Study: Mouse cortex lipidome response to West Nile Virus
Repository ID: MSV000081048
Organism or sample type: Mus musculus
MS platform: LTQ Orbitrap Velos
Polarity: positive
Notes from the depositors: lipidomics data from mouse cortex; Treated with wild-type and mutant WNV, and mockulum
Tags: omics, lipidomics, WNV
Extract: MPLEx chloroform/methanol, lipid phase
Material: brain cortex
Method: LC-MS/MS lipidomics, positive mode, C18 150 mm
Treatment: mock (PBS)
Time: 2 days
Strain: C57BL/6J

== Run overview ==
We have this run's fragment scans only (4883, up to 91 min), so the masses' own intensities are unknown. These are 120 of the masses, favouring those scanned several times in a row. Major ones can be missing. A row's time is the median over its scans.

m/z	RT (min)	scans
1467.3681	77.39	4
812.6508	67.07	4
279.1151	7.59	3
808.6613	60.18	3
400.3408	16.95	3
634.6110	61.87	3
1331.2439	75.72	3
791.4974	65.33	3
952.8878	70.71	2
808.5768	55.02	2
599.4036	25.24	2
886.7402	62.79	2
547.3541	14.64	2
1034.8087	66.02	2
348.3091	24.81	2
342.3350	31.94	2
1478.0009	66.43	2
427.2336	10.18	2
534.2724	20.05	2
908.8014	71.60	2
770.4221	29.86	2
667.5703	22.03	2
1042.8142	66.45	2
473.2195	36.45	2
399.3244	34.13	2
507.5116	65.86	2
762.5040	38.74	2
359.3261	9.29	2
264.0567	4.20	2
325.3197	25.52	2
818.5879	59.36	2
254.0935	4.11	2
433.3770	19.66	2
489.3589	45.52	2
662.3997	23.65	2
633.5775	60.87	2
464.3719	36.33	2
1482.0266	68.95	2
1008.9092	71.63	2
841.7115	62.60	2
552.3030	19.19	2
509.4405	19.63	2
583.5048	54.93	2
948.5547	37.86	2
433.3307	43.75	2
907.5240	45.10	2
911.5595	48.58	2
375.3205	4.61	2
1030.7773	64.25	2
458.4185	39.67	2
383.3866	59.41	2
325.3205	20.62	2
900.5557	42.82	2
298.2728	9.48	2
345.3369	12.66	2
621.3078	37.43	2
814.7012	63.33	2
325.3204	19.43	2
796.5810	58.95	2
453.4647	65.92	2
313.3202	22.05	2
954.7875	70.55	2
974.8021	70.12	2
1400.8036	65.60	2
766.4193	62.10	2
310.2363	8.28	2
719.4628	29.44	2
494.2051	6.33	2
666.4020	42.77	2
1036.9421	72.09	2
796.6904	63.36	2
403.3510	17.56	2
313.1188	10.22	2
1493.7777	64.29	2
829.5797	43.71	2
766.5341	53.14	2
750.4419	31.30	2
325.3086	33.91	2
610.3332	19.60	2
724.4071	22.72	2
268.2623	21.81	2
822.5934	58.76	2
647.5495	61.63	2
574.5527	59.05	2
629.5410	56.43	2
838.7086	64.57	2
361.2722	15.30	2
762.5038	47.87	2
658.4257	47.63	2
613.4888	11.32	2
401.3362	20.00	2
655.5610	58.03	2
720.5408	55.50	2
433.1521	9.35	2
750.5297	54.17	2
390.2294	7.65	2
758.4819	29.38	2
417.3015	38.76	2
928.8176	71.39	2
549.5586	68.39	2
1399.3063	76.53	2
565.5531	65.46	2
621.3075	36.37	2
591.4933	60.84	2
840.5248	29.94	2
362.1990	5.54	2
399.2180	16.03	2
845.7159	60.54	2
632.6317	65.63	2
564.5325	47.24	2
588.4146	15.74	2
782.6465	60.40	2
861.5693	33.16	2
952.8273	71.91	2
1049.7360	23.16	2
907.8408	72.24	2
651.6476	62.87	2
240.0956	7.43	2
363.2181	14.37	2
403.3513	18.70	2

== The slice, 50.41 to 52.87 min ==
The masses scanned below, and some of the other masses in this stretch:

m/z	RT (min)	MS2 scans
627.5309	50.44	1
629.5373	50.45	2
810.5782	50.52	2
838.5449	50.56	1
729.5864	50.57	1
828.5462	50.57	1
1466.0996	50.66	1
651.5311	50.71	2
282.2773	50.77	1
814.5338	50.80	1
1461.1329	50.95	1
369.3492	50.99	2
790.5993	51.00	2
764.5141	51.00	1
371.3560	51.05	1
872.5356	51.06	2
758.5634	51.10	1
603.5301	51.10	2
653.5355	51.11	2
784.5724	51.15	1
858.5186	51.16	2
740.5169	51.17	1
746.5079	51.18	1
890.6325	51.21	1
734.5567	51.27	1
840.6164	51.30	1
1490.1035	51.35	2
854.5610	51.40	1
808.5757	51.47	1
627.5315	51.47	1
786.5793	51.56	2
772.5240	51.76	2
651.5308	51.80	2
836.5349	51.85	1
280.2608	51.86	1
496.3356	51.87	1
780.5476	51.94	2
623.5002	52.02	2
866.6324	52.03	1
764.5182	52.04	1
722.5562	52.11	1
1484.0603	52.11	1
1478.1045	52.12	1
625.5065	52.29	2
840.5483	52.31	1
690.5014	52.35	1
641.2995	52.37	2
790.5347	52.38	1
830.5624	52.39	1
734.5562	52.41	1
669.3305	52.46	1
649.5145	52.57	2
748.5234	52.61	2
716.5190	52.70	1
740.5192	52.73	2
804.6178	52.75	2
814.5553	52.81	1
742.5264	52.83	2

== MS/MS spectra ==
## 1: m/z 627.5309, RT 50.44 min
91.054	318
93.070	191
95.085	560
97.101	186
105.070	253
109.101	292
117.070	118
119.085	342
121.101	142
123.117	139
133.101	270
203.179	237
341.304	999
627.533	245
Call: Best ion formula, uncertain: C41H71O4+.
Annotated peaks:
91.054 C7H7+
93.070 C7H9+
95.085 C7H11+
97.101 C7H13+
105.070 C8H9+
109.101 C8H13+
117.070 C9H9+
119.085 C9H11+
121.101 C9H13+
123.117 C9H15+
133.101 C10H13+
203.179 C15H23+
341.304 C21H41O3+
627.533 C41H71O4+ precursor

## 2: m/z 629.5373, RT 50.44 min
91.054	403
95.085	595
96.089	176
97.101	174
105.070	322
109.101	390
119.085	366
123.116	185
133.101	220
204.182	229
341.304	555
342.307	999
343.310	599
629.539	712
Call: Best ion formula, uncertain: C41H71O4+. What was isolated is the M+2 isotope of that ion. Estimated probability 0.75.

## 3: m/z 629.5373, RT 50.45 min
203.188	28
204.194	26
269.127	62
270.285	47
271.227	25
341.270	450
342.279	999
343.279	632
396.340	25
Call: Best ion formula, uncertain: C41H71O4+. What was isolated is the M+2 isotope of that ion.

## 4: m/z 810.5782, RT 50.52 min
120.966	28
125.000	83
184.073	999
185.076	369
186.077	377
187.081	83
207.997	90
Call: A weak lead: PE 40:6, C45H78NO8P, [M+NH4]+. What was isolated is the M+1 isotope of that ion. Estimated probability 0.60.

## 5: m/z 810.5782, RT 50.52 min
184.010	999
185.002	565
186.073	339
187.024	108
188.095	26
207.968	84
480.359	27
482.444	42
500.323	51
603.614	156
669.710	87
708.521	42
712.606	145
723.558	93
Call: A weak lead: PE 40:6, C45H78NO8P, [M+NH4]+. What was isolated is the M+1 isotope of that ion. Estimated probability 0.58.

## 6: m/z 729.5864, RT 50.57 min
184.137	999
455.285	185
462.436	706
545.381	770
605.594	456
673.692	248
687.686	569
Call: Ion C41H82N2O6P+, likely [M+H]+ of C41H81N2O6P; structure open. A better scan would help confirm this. Estimated probability 0.75.
Annotated peaks:
605.594 C39H77N2O2+

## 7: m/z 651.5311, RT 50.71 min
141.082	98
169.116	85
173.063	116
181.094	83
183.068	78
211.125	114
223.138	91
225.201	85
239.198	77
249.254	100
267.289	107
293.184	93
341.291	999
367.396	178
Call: The ion is C43H71O4+. A better scan would help confirm this. Much of the strong signal is not assigned to this ion.

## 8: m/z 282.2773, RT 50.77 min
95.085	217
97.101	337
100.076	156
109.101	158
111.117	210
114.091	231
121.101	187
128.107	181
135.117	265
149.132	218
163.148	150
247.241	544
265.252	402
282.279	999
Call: A weak lead: FA 18:1 amide, C18H35NO, [M+H]+. Estimated probability 0.53.
Annotated peaks:
95.085 C7H11+
97.101 C7H13+
100.076 C5H10NO+
109.101 C8H13+
111.117 C8H15+
114.091 C6H12NO+
121.101 C9H13+
128.107 C7H14NO+
135.117 C10H15+
149.132 C11H17+
247.241 C18H31+ loss of H2O + NH3
265.252 C18H33O+ loss of NH3
282.279 C18H36NO+ precursor

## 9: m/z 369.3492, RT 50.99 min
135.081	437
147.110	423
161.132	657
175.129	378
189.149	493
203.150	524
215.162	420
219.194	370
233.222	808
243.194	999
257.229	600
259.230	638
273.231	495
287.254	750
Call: The ion is C27H45+. A better scan would help confirm this. Much of the strong signal is not assigned to this ion.

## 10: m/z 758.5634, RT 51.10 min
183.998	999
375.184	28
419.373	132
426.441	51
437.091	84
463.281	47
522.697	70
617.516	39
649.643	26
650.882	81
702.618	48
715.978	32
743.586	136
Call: Best ion formula, uncertain: C42H81NO8P+. A better scan would help confirm this.

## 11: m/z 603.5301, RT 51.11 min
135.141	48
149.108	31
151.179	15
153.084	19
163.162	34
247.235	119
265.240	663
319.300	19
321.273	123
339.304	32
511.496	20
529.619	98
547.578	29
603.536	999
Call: The ion is C39H71O4+. A better scan would help confirm this.

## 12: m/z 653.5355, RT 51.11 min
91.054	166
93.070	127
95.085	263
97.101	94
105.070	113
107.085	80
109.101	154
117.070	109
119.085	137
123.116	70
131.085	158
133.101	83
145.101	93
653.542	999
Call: Low-mass fragments fit 145.101 C11H13+, 133.101 C10H13+, 131.085 C10H11+, 123.116 C9H15+, 119.085 C9H11+, 117.070 C9H9+, 109.101 C8H13+, 107.085 C8H11+, 105.070 C8H9+, 97.101 C7H13+, 95.085 C7H11+, 93.070 C7H9+, 91.054 C7H7+. Formula: undetermined. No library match.

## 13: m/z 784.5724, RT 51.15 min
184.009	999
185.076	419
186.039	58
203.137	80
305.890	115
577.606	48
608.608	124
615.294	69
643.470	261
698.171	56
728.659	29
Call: Best ion formula, uncertain: C44H81NO8P+. What was isolated is the M+2 isotope of that ion.

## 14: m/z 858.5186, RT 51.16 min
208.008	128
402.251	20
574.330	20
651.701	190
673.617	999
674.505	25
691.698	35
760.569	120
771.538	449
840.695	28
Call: The ion is C46H78NNaO10P+. A better scan would help confirm this. Much of the strong signal is not assigned to this ion.

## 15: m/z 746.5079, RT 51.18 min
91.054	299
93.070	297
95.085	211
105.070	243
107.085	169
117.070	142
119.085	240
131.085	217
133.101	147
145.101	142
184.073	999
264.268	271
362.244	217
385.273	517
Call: The ion is C43H73NO7P+. Estimated probability 0.90. Class: Glycerophospholipids.
Annotated peaks:
91.054 C7H7+
93.070 C7H9+
95.085 C7H11+
105.070 C8H9+
107.085 C8H11+
117.070 C9H9+
119.085 C9H11+
131.085 C10H11+
133.101 C10H13+
145.101 C11H13+
184.073 C5H15NO4P+
264.268 C18H34N+
362.244 C18H37NO4P+
385.273 C25H37O3+

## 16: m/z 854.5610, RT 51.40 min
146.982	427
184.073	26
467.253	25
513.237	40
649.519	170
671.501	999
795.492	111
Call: Ion C48H82NNaO8P+, likely [M+Na]+ of C48H82NO8P; structure open. Estimated probability 0.87.
Annotated peaks:
146.982 C2H5NaO4P+
795.492 C45H73NaO8P+ loss of C3H9N

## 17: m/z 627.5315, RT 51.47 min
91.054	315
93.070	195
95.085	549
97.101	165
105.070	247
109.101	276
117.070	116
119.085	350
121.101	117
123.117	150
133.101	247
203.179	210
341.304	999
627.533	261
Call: Best ion formula, uncertain: C41H71O4+.
Annotated peaks:
91.054 C7H7+
93.070 C7H9+
95.085 C7H11+
97.101 C7H13+
105.070 C8H9+
109.101 C8H13+
117.070 C9H9+
119.085 C9H11+
121.101 C9H13+
123.117 C9H15+
133.101 C10H13+
203.179 C15H23+
341.304 C21H41O3+
627.533 C41H71O4+ precursor

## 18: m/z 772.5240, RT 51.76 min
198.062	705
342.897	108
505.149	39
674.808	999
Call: The ion is C45H75NO7P+. A better scan would help confirm this. Much of the strong signal is not assigned to this ion.

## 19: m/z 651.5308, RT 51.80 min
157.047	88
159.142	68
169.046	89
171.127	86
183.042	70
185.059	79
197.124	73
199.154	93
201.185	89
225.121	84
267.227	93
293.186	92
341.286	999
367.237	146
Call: The ion is C43H71O4+. A better scan would help confirm this.

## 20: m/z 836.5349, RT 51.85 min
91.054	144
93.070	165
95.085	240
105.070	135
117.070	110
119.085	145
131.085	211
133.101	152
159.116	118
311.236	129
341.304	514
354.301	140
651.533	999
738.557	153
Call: A weak lead: PS 40:6, C46H78NO10P, [M+H]+. A better scan would help confirm this. Estimated probability 0.57.
Annotated peaks:
91.054 C7H7+
93.070 C7H9+
95.085 C7H11+
105.070 C8H9+
117.070 C9H9+
119.085 C9H11+
131.085 C10H11+
133.101 C10H13+
159.116 C12H15+
341.304 C21H41O3+
354.301 C21H40NO3+
738.557 C43H79O7P+•

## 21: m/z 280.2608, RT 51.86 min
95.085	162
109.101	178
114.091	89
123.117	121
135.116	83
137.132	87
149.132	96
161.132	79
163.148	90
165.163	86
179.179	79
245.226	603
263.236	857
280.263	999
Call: A weak lead: FA 18:2 amide, C18H33NO, [M+H]+. A better scan would help confirm this. Estimated probability 0.55.
Annotated peaks:
95.085 C7H11+
109.101 C8H13+
114.091 C6H12NO+
123.117 C9H15+
135.116 C10H15+
137.132 C10H17+
149.132 C11H17+
163.148 C12H19+
165.163 C12H21+
179.179 C13H23+
245.226 C18H29+ loss of H2O + NH3
263.236 C18H31O+ loss of NH3
280.263 C18H34NO+ precursor

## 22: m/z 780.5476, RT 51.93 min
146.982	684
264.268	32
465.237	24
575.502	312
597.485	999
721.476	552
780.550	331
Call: Ion C42H80NNaO8P+, likely [M+Na]+ of C42H80NO8P; structure open. Estimated probability 0.83. Class: Glycerophospholipids.
Annotated peaks:
146.982 C2H5NaO4P+
721.476 C39H71NaO8P+ loss of C3H9N
780.550 C42H80NNaO8P+ precursor

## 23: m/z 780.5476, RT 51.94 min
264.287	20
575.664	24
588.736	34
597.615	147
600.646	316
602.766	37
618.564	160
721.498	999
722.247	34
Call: Best ion formula, uncertain: C42H80NNaO8P+. Estimated probability 0.66. Class: Glycerophospholipids.
Annotated peaks:
721.498 C39H73NNaO7P+•

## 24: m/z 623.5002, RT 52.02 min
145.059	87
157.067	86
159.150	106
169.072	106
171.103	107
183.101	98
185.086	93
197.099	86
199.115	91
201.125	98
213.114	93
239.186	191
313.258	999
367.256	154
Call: The ion is C41H67O4+. A better scan would help confirm this. Much of the strong signal is not assigned to this ion.

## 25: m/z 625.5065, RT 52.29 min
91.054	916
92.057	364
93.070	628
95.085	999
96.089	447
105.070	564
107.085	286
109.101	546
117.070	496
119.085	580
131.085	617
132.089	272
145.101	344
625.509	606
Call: Low-mass fragments fit 145.101 C11H13+, 131.085 C10H11+, 119.085 C9H11+, 117.070 C9H9+, 109.101 C8H13+, 107.085 C8H11+, 105.070 C8H9+, 95.085 C7H11+, 93.070 C7H9+, 91.054 C7H7+. Formula: undetermined. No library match.

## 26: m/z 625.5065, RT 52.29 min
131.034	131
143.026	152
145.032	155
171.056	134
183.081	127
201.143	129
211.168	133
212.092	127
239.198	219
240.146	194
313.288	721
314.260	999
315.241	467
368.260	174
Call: Formula: undetermined. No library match.

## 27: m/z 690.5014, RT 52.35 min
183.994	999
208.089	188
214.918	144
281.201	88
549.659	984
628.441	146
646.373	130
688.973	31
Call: The ion is C37H73NO8P+. A better scan would help confirm this.

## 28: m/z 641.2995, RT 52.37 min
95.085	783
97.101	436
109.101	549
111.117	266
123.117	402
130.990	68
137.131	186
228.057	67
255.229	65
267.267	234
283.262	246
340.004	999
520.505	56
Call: Low-mass fragments fit 137.131 C10H17+, 123.117 C9H15+, 111.117 C8H15+, 109.101 C8H13+, 97.101 C7H13+, 95.085 C7H11+. Formula: undetermined. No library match.

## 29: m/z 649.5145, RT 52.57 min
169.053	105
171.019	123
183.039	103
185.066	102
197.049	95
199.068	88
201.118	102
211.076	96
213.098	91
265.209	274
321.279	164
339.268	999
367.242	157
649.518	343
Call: Best ion formula, uncertain: C43H69O4+.
Annotated peaks:
211.076 C14H11O2+
321.279 C21H37O2+
339.268 C24H35O+
649.518 C43H69O4+ precursor

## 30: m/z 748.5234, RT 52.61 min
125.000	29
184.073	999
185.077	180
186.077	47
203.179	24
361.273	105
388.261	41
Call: Best ion formula, uncertain: C43H75NO7P+. Estimated probability 0.86. Class: Glycerophospholipids.
Annotated peaks:
184.073 C5H15NO4P+
361.273 C23H37O3+
388.261 C20H39NO4P+

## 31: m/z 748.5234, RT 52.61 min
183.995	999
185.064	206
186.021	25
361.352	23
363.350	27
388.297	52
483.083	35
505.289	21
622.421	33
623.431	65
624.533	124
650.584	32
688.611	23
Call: Ion C43H75NO7P+, likely [M+H]+ of C43H74NO7P; structure open. Estimated probability 0.80. Class: Glycerophospholipids. A better scan would help confirm this.
Annotated peaks:
388.297 C21H43NO3P+
624.533 C41H70NO3+

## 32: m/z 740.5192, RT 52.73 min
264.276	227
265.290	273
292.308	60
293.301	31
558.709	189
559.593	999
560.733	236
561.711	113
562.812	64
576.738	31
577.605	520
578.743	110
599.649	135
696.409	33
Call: Best ion formula, uncertain: C41H75NO8P+. Much of the strong signal is not assigned to this ion.

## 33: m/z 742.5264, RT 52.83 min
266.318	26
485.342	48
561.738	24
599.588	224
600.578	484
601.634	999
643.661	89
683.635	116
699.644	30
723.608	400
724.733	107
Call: Best ion formula, uncertain: C41H75NO8P+. What was isolated is the M+2 isotope of that ion.

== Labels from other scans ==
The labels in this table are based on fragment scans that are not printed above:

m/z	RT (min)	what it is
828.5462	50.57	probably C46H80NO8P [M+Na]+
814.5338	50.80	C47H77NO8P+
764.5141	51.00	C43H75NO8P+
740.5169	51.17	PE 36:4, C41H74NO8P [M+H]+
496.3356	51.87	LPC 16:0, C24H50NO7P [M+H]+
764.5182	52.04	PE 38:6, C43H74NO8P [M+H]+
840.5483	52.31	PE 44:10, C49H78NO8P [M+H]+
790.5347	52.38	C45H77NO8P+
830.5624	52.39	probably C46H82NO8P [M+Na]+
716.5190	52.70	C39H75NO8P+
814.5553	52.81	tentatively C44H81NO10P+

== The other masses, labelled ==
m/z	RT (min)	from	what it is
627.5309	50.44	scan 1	tentatively C41H71O4+
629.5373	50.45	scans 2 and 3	perhaps an isotope peak of C41H71O4+
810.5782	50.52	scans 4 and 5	perhaps an isotope peak of C45H82N2O8P+
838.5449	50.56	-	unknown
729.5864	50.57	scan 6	probably C41H81N2O6P [M+H]+
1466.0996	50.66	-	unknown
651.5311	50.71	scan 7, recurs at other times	probably C43H71O4+ (the spectrum may be mixed) (perhaps background, or a peak's tail)
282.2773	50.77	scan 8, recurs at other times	tentatively FA 18:1 amide, C18H35NO [M+H]+, usually a lab contaminant (perhaps background, or a peak's tail)
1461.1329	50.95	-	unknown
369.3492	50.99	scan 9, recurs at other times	probably C27H45+ (the spectrum may be mixed) (perhaps background, or a peak's tail)
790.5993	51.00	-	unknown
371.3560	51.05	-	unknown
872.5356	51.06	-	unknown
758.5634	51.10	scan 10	tentatively C42H81NO8P+
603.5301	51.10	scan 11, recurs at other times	probably C39H71O4+ (perhaps background, or a peak's tail)
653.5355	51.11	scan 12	unknown
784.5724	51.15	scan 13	perhaps an isotope peak of C44H81NO8P+
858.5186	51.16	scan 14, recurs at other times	probably C46H78NNaO10P+ (the spectrum may be mixed) (perhaps background, or a peak's tail)
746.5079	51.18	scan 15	C43H73NO7P+
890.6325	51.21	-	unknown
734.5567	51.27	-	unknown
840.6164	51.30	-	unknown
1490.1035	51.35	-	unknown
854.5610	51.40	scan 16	probably C48H82NO8P [M+Na]+
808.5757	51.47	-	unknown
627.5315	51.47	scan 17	tentatively C41H71O4+
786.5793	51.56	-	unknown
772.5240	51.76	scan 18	probably C45H75NO7P+ (the spectrum may be mixed)
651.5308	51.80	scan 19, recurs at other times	probably C43H71O4+ (perhaps background, or a peak's tail)
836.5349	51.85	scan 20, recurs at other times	tentatively PS 40:6, C46H78NO10P [M+H]+ (perhaps background, or a peak's tail)
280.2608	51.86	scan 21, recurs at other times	tentatively FA 18:2 amide, C18H33NO [M+H]+ (perhaps background, or a peak's tail)
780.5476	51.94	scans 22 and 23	probably C42H80NO8P [M+Na]+
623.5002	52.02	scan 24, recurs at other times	probably C41H67O4+ (the spectrum may be mixed) (perhaps background, or a peak's tail)
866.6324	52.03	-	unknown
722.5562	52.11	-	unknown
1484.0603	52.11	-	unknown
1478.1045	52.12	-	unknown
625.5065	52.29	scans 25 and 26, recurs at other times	unknown (perhaps background, or a peak's tail)
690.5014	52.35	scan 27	probably C37H73NO8P+
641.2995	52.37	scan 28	unknown
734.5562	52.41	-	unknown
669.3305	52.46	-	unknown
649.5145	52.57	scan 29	tentatively C43H69O4+
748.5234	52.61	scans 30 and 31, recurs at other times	probably C43H74NO7P [M+H]+ (perhaps background, or a peak's tail)
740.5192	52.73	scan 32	tentatively C41H75NO8P+ (the spectrum may be mixed)
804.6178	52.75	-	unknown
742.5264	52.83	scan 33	perhaps an isotope peak of C41H75NO8P+